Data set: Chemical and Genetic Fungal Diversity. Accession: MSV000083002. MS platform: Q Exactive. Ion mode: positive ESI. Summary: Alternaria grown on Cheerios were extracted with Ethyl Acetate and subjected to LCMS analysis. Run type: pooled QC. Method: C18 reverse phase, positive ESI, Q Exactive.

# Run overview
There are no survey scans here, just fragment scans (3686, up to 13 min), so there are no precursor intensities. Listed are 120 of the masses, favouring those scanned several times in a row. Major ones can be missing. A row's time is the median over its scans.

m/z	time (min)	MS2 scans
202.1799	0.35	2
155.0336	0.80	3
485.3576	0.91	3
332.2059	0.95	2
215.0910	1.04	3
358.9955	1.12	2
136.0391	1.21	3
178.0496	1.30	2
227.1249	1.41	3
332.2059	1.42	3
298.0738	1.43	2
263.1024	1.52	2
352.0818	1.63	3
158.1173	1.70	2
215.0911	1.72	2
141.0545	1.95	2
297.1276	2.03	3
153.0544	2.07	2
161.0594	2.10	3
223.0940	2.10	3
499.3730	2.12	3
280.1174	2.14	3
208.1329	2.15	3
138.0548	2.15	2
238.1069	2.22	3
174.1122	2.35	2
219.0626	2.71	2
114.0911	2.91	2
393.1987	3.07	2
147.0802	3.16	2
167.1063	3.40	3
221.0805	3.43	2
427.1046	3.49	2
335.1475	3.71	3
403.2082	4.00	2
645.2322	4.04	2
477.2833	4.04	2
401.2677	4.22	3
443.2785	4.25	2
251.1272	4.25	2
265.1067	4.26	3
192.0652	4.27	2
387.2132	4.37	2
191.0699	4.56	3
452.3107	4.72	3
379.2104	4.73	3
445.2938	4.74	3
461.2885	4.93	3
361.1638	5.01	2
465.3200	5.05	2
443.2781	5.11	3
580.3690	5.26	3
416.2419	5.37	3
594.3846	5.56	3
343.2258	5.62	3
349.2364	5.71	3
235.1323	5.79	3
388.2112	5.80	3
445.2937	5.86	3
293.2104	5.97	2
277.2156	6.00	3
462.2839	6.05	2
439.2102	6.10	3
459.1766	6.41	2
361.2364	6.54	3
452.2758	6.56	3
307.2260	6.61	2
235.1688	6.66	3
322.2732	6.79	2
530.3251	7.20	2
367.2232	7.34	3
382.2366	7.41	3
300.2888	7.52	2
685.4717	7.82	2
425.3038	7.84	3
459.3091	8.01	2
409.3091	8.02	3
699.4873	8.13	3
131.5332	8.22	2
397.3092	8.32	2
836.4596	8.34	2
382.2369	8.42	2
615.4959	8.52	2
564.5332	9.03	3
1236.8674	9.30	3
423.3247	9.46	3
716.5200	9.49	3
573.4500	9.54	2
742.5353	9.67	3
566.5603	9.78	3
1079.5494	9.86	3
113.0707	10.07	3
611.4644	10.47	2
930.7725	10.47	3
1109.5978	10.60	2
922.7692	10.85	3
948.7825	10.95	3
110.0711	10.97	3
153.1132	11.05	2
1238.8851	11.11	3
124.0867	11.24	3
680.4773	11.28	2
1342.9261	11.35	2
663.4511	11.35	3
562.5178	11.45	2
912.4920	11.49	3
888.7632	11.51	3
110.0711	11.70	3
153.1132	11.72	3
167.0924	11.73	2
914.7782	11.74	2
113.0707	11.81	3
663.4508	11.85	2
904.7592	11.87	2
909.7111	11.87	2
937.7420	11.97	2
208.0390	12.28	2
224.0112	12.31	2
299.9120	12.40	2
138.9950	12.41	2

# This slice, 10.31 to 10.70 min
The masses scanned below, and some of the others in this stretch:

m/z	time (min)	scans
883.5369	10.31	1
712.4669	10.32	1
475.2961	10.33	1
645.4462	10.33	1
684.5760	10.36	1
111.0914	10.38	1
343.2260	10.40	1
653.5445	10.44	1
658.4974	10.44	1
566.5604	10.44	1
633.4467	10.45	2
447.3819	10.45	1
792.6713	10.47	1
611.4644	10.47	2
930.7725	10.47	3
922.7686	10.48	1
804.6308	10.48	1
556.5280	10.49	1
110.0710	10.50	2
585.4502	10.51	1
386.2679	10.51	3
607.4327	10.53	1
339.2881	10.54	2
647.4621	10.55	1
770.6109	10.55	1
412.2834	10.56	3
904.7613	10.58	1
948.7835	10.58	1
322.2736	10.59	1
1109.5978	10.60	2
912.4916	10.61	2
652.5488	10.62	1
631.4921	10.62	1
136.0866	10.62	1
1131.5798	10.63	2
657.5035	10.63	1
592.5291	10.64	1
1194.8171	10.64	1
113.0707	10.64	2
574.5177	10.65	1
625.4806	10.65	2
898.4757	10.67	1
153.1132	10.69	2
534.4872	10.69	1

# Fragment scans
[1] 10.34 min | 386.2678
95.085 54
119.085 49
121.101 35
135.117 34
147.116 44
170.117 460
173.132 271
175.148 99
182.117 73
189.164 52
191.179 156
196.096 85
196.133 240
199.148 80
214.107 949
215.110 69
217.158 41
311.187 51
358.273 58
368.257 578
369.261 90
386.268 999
Ion C24H36NO3+, likely [M+H]+ of C24H35NO3; structure open. (p = 0.92).
Assigned peaks: 95.085: C7H11+; 119.085: C9H11+; 147.116: C11H15+; 170.117: C9H16NO2+; 173.132: C13H17+; 175.148: C13H19+; 182.117: C10H16NO2+; 189.164: C14H21+; 191.179: C14H23+; 196.096: C10H14NO3+; 196.133: C11H18NO2+; 199.148: C15H19+; 217.158: C15H21O+; 358.273: C23H36NO2+ (loss of CO); 368.257: C24H34NO2+ (loss of H2O); 386.268: C24H36NO3+ precursor

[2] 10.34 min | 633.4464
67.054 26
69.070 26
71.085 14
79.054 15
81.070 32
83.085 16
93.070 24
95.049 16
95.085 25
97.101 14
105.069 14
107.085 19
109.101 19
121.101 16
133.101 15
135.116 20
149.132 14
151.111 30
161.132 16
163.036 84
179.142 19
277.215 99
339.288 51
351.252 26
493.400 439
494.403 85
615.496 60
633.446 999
Ion formula probably C39H62NaO5+. This scan alone may not settle the call. (p = 0.69).
Assigned peaks: 67.054: C5H7+; 69.070: C5H9+; 81.070: C6H9+; 93.070: C7H9+; 95.085: C7H11+; 107.085: C8H11+; 109.101: C8H13+; 135.116: C10H15+; 151.111: C10H15O+; 163.036: C7H8NaO3+; 179.142: C12H19O+; 277.215: C18H29O2+; 339.288: C21H39O3+; 351.252: C21H35O4+; 493.400: C32H54NaO2+; 633.446: C39H62NaO5+ precursor

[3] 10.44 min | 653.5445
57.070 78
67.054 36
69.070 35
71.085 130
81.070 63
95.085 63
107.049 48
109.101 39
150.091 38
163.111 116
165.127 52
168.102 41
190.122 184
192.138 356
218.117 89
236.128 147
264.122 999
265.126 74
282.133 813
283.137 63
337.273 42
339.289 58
Ion formula probably C38H73N2O6+. The call may need more than this one scan. (p = 0.57).
Assigned peaks: 57.070: C4H9+; 71.085: C5H11+; 81.070: C6H9+; 95.085: C7H11+; 107.049: C7H7O+; 163.111: C11H15O+; 165.127: C11H17O+; 168.102: C9H14NO2+; 190.122: C12H16NO+; 192.138: C12H18NO+; 218.117: C13H16NO2+; 236.128: C13H18NO3+; 264.122: C14H18NO4+; 282.133: C14H20NO5+; 337.273: C21H37O3+; 339.289: C21H39O3+

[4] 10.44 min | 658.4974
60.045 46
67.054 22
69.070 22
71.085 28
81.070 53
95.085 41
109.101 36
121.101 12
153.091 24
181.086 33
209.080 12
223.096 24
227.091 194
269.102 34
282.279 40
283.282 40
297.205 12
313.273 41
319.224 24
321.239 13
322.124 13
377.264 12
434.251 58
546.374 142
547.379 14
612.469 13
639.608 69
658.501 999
Small ions: 153.091 C9H13O2+, 121.101 C9H13+, 109.101 C8H13+, 95.085 C7H11+, 81.070 C6H9+, 71.085 C5H11+, 69.070 C5H9+, 67.054 C5H7+, 60.045 C2H6NO+. No formula scored well. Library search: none.

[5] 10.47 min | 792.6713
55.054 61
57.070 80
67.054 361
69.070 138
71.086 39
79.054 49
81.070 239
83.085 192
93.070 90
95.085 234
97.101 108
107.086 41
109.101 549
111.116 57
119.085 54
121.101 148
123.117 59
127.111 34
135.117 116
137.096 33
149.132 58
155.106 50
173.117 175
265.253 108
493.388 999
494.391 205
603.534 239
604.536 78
Ion formula probably C48H90NO7+.
Assigned peaks: 55.054: C4H7+; 57.070: C4H9+; 67.054: C5H7+; 69.070: C5H9+; 79.054: C6H7+; 81.070: C6H9+; 83.085: C6H11+; 93.070: C7H9+; 95.085: C7H11+; 97.101: C7H13+; 107.086: C8H11+; 109.101: C8H13+; 111.116: C8H15+; 119.085: C9H11+; 121.101: C9H13+; 123.117: C9H15+; 135.117: C10H15+; 149.132: C11H17+; 155.106: C9H15O2+; 173.117: C9H17O3+; 265.253: C18H33O+; 493.388: C30H53O5+; 603.534: C39H71O4+

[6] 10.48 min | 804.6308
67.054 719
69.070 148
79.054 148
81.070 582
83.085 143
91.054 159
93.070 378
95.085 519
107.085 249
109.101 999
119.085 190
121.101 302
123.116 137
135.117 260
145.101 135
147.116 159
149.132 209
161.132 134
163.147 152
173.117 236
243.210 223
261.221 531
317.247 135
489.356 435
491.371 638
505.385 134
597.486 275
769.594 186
Ion formula probably C48H86NO8+.
Assigned peaks: 67.054: C5H7+; 69.070: C5H9+; 79.054: C6H7+; 81.070: C6H9+; 83.085: C6H11+; 91.054: C7H7+; 93.070: C7H9+; 95.085: C7H11+; 107.085: C8H11+; 109.101: C8H13+; 119.085: C9H11+; 121.101: C9H13+; 123.116: C9H15+; 135.117: C10H15+; 145.101: C11H13+; 147.116: C11H15+; 149.132: C11H17+; 161.132: C12H17+; 163.147: C12H19+; 173.117: C9H17O3+; 243.210: C18H27+; 261.221: C18H29O+; 317.247: C21H33O2+; 489.356: C30H49O5+; 491.371: C30H51O5+; 597.486: C39H65O4+; 769.594: C48H81O7+ (loss of H2O + NH3)

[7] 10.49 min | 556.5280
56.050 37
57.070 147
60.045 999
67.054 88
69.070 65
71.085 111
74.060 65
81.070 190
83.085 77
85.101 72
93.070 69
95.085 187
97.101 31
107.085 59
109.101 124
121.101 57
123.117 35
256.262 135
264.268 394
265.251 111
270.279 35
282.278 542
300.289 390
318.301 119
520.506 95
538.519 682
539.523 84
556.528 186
Likely the lipid Cer 34:0;O3 (C34H69NO4, [M+H]+). (p = 0.71).
Assigned peaks: 57.070: C4H9+; 60.045: C2H6NO+; 67.054: C5H7+; 69.070: C5H9+; 71.085: C5H11+; 74.060: C3H8NO+; 81.070: C6H9+; 83.085: C6H11+; 85.101: C6H13+; 93.070: C7H9+; 95.085: C7H11+; 107.085: C8H11+; 109.101: C8H13+; 121.101: C9H13+; 256.262: C16H34NO+; 264.268: C18H34N+; 265.251: C18H33O+; 282.278: C18H36NO+; 300.289: C18H38NO2+; 318.301: C18H40NO3+; 520.506: C34H66NO2+ (loss of 2 H2O); 538.519: C34H68NO3+ (loss of H2O); 556.528: C34H70NO4+ precursor

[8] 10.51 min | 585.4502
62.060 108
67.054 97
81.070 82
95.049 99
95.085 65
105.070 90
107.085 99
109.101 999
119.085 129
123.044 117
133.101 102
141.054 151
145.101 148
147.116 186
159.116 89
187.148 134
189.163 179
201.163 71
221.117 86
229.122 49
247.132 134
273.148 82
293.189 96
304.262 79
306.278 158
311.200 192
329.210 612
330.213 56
Ion C37H61O5+, likely [M+H]+ of C37H60O5; structure open. (p = 0.77).
Assigned peaks: 67.054: C5H7+; 81.070: C6H9+; 95.049: C6H7O+; 95.085: C7H11+; 105.070: C8H9+; 107.085: C8H11+; 109.101: C8H13+; 119.085: C9H11+; 123.044: C7H7O2+; 133.101: C10H13+; 141.054: C7H9O3+; 145.101: C11H13+; 147.116: C11H15+; 159.116: C12H15+; 187.148: C14H19+; 189.163: C14H21+; 201.163: C15H21+; 221.117: C13H17O3+; 229.122: C15H17O2+; 247.132: C15H19O3+; 273.148: C17H21O3+; 293.189: C21H25O+; 311.200: C21H27O2+; 329.210: C21H29O3+

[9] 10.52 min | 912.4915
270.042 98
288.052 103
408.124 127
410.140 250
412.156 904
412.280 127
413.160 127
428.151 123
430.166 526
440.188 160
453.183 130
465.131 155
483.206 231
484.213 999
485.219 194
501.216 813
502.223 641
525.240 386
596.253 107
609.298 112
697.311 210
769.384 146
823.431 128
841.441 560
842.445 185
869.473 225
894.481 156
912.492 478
Precursor loses H2O to 894.481. No formula scored well. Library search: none.

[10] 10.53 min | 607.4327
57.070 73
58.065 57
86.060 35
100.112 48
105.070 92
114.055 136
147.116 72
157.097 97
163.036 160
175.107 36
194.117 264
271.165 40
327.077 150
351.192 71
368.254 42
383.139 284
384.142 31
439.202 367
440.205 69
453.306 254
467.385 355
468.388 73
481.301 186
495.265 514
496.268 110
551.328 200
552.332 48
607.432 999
Comes out with scan 8, and together they fit one molecule, C37H60O5, as [M+H]+ there and [M+Na]+ here. So this ion is probably C37H60NaO5+.

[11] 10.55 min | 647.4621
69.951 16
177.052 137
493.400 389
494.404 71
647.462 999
Ion formula probably C37H68KO6+. Another ion of the same compound would help confirm this. (p = 0.60).
Assigned peaks: 493.400: C29H58KO3+; 647.462: C37H68KO6+ precursor

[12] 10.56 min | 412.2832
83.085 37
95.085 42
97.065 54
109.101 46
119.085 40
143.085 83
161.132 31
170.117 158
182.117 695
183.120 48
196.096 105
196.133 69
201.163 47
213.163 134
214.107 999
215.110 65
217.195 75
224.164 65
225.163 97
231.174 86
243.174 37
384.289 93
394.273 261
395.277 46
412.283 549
Ion formula C26H38NO3+; adduct and structure open. (p = 0.99). Class: Prenol lipids.
Assigned peaks: 95.085: C7H11+; 97.065: C6H9O+; 109.101: C8H13+; 119.085: C9H11+; 143.085: C11H11+; 170.117: C9H16NO2+; 182.117: C10H16NO2+; 196.096: C10H14NO3+; 196.133: C11H18NO2+; 201.163: C15H21+; 213.163: C16H21+; 217.195: C16H25+; 224.164: C13H22NO2+; 225.163: C17H21+; 231.174: C16H23O+; 384.289: C25H38NO2+ (loss of CO); 394.273: C26H36NO2+ (loss of H2O); 412.283: C26H38NO3+ precursor

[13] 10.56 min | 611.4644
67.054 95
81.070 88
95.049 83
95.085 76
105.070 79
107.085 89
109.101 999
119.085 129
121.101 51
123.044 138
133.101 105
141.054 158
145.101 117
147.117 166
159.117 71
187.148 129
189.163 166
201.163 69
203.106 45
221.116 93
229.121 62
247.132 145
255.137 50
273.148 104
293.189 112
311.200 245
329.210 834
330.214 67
Tentative formulas, best first: C39H63O5+ 0.56. Assuming C39H63O5+: assigned product ions: 329.210 C21H29O3+, 311.200 C21H27O2+, 293.189 C21H25O+, 273.148 C17H21O3+, 255.137 C17H19O2+, 247.132 C15H19O3+, 229.121 C15H17O2+, 221.116 C13H17O3+, 203.106 C13H15O2+, 201.163 C15H21+, 189.163 C14H21+, 187.148 C14H19+, 159.117 C12H15+, 147.117 C11H15+, 145.101 C11H13+, 141.054 C7H9O3+, 133.101 C10H13+, 123.044 C7H7O2+, 121.101 C9H13+, 119.085 C9H11+, 109.101 C8H13+, 107.085 C8H11+, 105.070 C8H9+, 95.085 C7H11+, 95.049 C6H7O+, 81.070 C6H9+, 67.054 C5H7+. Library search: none.

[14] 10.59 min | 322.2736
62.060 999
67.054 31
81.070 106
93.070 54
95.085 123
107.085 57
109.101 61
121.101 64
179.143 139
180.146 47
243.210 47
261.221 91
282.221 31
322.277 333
A weak lead: NAE 18:3, C20H35NO2, [M+H]+. (p = 0.95).
Assigned peaks: 62.060: C2H8NO+; 81.070: C6H9+; 93.070: C7H9+; 95.085: C7H11+; 107.085: C8H11+; 109.101: C8H13+; 121.101: C9H13+; 179.143: C12H19O+; 243.210: C18H27+; 261.221: C18H29O+ (loss of C2H7NO); 322.277: C20H36NO2+ precursor

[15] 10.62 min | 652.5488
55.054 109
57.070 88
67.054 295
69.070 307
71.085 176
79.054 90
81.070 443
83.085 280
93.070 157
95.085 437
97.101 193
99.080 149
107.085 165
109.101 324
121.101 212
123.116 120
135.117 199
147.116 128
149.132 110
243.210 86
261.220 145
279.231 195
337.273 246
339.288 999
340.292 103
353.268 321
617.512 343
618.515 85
Ion formula probably C39H74NO6+.
Assigned peaks: 55.054: C4H7+; 57.070: C4H9+; 67.054: C5H7+; 69.070: C5H9+; 71.085: C5H11+; 79.054: C6H7+; 81.070: C6H9+; 83.085: C6H11+; 93.070: C7H9+; 95.085: C7H11+; 97.101: C7H13+; 99.080: C6H11O+; 107.085: C8H11+; 109.101: C8H13+; 121.101: C9H13+; 123.116: C9H15+; 135.117: C10H15+; 147.116: C11H15+; 149.132: C11H17+; 243.210: C18H27+; 261.220: C18H29O+; 279.231: C18H31O2+; 337.273: C21H37O3+; 339.288: C21H39O3+; 353.268: C21H37O4+; 617.512: C39H69O5+ (loss of H2O + NH3)

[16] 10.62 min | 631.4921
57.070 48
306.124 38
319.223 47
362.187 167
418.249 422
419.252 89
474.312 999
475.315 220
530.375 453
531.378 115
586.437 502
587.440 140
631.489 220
Ion formula probably C37H68NaO6+. This scan alone may not settle the call. Some main peaks are unassigned, so the spectrum may be mixed.

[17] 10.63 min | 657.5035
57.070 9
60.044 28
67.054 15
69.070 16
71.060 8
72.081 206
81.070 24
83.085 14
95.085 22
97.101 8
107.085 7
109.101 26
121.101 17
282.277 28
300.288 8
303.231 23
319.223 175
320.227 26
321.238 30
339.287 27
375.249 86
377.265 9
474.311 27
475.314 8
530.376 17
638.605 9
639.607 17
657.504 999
Ion C39H70NaO6+, likely [M+Na]+ of C39H70O6; structure open. This scan alone may not settle the call. (p = 0.78).
Assigned peaks: 57.070: C4H9+; 67.054: C5H7+; 69.070: C5H9+; 81.070: C6H9+; 83.085: C6H11+; 95.085: C7H11+; 109.101: C8H13+; 121.101: C9H13+; 303.231: C20H31O2+; 319.223: C18H32NaO3+; 321.238: C18H34NaO3+; 339.287: C19H40NaO3+; 375.249: C21H36NaO4+; 377.265: C21H38NaO4+; 657.504: C39H70NaO6+ precursor

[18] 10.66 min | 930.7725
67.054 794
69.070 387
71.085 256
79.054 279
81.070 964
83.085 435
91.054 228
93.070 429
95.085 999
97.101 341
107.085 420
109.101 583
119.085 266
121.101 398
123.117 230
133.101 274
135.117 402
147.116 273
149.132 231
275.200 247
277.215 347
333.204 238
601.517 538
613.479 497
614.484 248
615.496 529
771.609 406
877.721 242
Ion C57H104NO8+, likely [M+NH4]+ of C57H100O8; structure open. (p = 0.87).
Assigned peaks: 67.054: C5H7+; 69.070: C5H9+; 71.085: C5H11+; 79.054: C6H7+; 81.070: C6H9+; 83.085: C6H11+; 91.054: C7H7+; 93.070: C7H9+; 95.085: C7H11+; 97.101: C7H13+; 107.085: C8H11+; 109.101: C8H13+; 119.085: C9H11+; 121.101: C9H13+; 123.117: C9H15+; 133.101: C10H13+; 135.117: C10H15+; 147.116: C11H15+; 149.132: C11H17+; 275.200: C18H27O2+; 277.215: C18H29O2+; 601.517: C39H69O4+; 613.479: C39H65O5+; 615.496: C39H67O5+

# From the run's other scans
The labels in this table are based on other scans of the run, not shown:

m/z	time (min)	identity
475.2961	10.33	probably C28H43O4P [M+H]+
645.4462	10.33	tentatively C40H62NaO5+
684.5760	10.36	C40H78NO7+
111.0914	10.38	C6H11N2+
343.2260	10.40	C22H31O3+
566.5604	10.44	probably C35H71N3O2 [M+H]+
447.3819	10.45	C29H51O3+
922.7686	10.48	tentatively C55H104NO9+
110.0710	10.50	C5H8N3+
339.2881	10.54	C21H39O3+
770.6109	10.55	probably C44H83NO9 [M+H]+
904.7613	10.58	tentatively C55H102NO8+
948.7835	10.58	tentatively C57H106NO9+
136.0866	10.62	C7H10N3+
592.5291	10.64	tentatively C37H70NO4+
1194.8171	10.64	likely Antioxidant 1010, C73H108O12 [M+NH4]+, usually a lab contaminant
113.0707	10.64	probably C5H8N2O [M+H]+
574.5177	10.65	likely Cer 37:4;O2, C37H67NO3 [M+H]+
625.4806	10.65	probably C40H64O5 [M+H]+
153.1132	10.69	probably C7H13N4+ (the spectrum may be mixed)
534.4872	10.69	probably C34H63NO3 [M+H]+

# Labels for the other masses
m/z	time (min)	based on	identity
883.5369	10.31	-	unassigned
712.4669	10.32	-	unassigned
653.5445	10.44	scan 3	tentatively C38H73N2O6+
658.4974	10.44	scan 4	unassigned
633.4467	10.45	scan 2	tentatively C39H62NaO5+
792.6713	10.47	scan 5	tentatively C48H90NO7+
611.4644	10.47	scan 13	unassigned
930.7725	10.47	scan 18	probably C57H100O8 [M+NH4]+
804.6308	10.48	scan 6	tentatively C48H86NO8+
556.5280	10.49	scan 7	likely Cer 34:0;O3, C34H69NO4 [M+H]+
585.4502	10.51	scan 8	probably C37H60O5 [M+H]+
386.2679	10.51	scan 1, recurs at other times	probably C24H35NO3 [M+H]+ (perhaps background, or a peak's tail)
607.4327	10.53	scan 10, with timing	probably [M+Na]+ of the molecule that gives 585.4502 (C37H60O5)
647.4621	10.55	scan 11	tentatively C37H68KO6+
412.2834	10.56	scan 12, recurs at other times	C26H38NO3+ (perhaps background, or a peak's tail)
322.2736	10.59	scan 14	tentatively NAE 18:3, C20H35NO2 [M+H]+
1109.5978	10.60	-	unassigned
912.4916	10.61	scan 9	unassigned
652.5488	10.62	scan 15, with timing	probably [M+NH4]+ of the molecule that gives 657.5035 (C39H70O6)
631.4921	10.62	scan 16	tentatively C37H68NaO6+ (the spectrum may be mixed)
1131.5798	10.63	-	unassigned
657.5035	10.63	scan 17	probably C39H70O6 [M+Na]+
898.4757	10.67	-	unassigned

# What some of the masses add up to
- At 10.51 min, 2 masses probably come from one molecule, C37H60O5: 585.4502 [M+H]+ and 607.4327 [M+Na]+.
- At 10.63 min, 2 masses probably come from one molecule, C39H70O6: 657.5035 [M+Na]+ and 652.5488 [M+NH4]+.